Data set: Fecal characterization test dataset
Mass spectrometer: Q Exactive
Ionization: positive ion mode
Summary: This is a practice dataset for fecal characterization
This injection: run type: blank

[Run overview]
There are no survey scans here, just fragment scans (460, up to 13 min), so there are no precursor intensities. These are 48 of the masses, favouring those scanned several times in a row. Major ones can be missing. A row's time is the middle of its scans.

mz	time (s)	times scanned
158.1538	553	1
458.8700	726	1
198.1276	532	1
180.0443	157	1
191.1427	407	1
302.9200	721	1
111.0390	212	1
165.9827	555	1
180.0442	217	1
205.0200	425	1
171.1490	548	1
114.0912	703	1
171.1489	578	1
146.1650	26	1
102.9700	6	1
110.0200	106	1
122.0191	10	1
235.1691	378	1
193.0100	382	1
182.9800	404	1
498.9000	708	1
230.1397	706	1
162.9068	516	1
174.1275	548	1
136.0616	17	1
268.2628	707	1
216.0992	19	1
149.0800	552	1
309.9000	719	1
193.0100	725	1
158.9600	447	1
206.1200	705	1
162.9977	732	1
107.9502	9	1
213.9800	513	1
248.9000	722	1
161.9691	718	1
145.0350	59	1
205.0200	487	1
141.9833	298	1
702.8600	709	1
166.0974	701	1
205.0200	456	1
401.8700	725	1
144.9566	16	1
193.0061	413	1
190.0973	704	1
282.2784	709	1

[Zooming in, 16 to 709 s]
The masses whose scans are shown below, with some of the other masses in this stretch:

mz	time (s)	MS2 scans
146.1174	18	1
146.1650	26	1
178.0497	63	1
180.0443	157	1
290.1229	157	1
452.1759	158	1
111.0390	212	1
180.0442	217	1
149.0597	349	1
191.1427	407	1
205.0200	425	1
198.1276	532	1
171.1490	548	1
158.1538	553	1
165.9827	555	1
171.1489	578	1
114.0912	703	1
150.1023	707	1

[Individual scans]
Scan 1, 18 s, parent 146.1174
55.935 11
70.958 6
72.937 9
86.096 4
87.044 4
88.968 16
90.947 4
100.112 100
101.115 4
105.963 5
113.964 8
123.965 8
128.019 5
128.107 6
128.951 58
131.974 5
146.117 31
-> Ion formula C7H16NO2+; adduct and structure open.
Peaks:
- 146.117 C7H16NO2+ precursor
- 128.107 C7H14NO+
- 100.112 C6H14N+
- 87.044 C4H7O2+
- 86.096 C5H12N+

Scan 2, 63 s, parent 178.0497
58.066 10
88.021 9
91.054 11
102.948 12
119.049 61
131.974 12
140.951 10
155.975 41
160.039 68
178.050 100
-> Ion formula C9H8NO3+; adduct and structure open.
Peaks:
- 178.050 C9H8NO3+ precursor
- 160.039 C9H6NO2+
- 119.049 C8H7O+
- 91.054 C7H7+
Possible structures for C9H7NO3 [M+H]+ (probability):
- N-hydroxy-1-benzofuran-2-carboxamide, O=C(NO)c1cc2ccccc2o1, p=0.06
- 2-hydroxy-4H-isoquinoline-1,3-dione, O=C1Cc2ccccc2C(=O)N1O, p=0.04
- not listed, p=0.90

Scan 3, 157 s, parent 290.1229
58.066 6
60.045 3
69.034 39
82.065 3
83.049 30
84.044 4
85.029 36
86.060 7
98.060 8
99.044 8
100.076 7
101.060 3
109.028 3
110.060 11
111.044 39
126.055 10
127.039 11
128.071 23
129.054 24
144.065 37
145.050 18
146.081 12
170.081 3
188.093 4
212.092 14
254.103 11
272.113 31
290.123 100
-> Ion formula C12H20NO7+; adduct and structure open.
Peaks:
- 290.123 C12H20NO7+ precursor
- 272.113 C12H18NO6+
- 254.103 C12H16NO5+
- 212.092 C10H14NO4+
- 188.093 C8H14NO4+
- 170.081 C8H12NO3+
- 146.081 C6H12NO3+
- 145.050 C6H9O4+
- 144.065 C6H10NO3+
- 129.054 C6H9O3+
- 128.071 C6H10NO2+
- 127.039 C6H7O3+
- 126.055 C6H8NO2+
- 111.044 C6H7O2+
- 110.060 C6H8NO+
- 109.028 C6H5O2+
- 101.060 C5H9O2+
- 100.076 C5H10NO+
- 99.044 C5H7O2+
- 98.060 C5H8NO+
- 86.060 C4H8NO+
- 85.029 C4H5O2+
- 84.044 C4H6NO+
- 83.049 C5H7O+
- 82.065 C5H8N+
- 69.034 C4H5O+
- 60.045 C2H6NO+
- 58.066 C3H8N+

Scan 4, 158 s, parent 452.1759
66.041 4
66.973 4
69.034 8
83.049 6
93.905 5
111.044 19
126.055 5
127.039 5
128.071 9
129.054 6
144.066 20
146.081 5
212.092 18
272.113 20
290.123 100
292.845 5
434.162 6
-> Ion formula C18H30NO12+; adduct and structure open.
Peaks:
- 290.123 C12H20NO7+
- 272.113 C12H18NO6+
- 212.092 C10H14NO4+
- 146.081 C6H12NO3+
- 144.066 C6H10NO3+
- 129.054 C6H9O3+
- 128.071 C6H10NO2+
- 127.039 C6H7O3+
- 126.055 C6H8NO2+
- 111.044 C6H7O2+
- 83.049 C5H7O+
- 69.034 C4H5O+

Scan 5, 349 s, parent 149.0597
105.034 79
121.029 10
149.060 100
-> C9H9O2+; most likely C9H8O2 as [M+H]+. No structure assigned.
Peaks:
- 149.060 C9H9O2+ precursor
- 121.029 C7H5O2+
- 105.034 C7H5O+
Possible structures for C9H8O2 [M+H]+ (probability):
- Vinyl benzoate, C=COC(=O)c1ccccc1, p=0.38
- 2,4-benzodioxepine, C1=c2ccccc2=COCO1, p=0.03
- not listed, p=0.59

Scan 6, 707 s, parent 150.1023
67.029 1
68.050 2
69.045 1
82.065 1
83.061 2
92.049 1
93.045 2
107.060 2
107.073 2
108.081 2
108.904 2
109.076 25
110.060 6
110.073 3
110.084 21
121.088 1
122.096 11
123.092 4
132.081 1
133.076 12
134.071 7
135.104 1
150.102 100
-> Ion formula C8H12N3+; adduct and structure open.
Peaks:
- 150.102 C8H12N3+ precursor
- 134.071 C7H8N3+
- 133.076 C8H9N2+
- 123.092 C7H11N2+
- 109.076 C6H9N2+
- 108.081 C7H10N+
- 107.060 C6H7N2+
- 93.045 C5H5N2+
- 92.049 C6H6N+
- 83.061 C4H7N2+
- 82.065 C5H8N+
- 69.045 C3H5N2+
- 68.050 C4H6N+
- 67.029 C3H3N2+

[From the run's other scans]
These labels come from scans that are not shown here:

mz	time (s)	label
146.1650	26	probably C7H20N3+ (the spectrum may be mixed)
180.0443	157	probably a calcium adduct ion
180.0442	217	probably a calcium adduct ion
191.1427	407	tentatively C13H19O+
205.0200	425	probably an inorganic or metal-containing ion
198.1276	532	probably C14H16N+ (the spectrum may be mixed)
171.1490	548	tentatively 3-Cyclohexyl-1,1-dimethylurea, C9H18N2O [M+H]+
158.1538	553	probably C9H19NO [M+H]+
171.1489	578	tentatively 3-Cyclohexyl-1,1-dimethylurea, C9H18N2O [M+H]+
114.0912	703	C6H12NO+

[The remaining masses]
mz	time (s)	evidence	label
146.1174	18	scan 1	C7H16NO2+
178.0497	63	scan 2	C9H8NO3+
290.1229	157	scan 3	C12H20NO7+
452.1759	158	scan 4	C18H30NO12+
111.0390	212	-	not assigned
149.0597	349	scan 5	probably C9H8O2 [M+H]+
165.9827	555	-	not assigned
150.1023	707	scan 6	C8H12N3+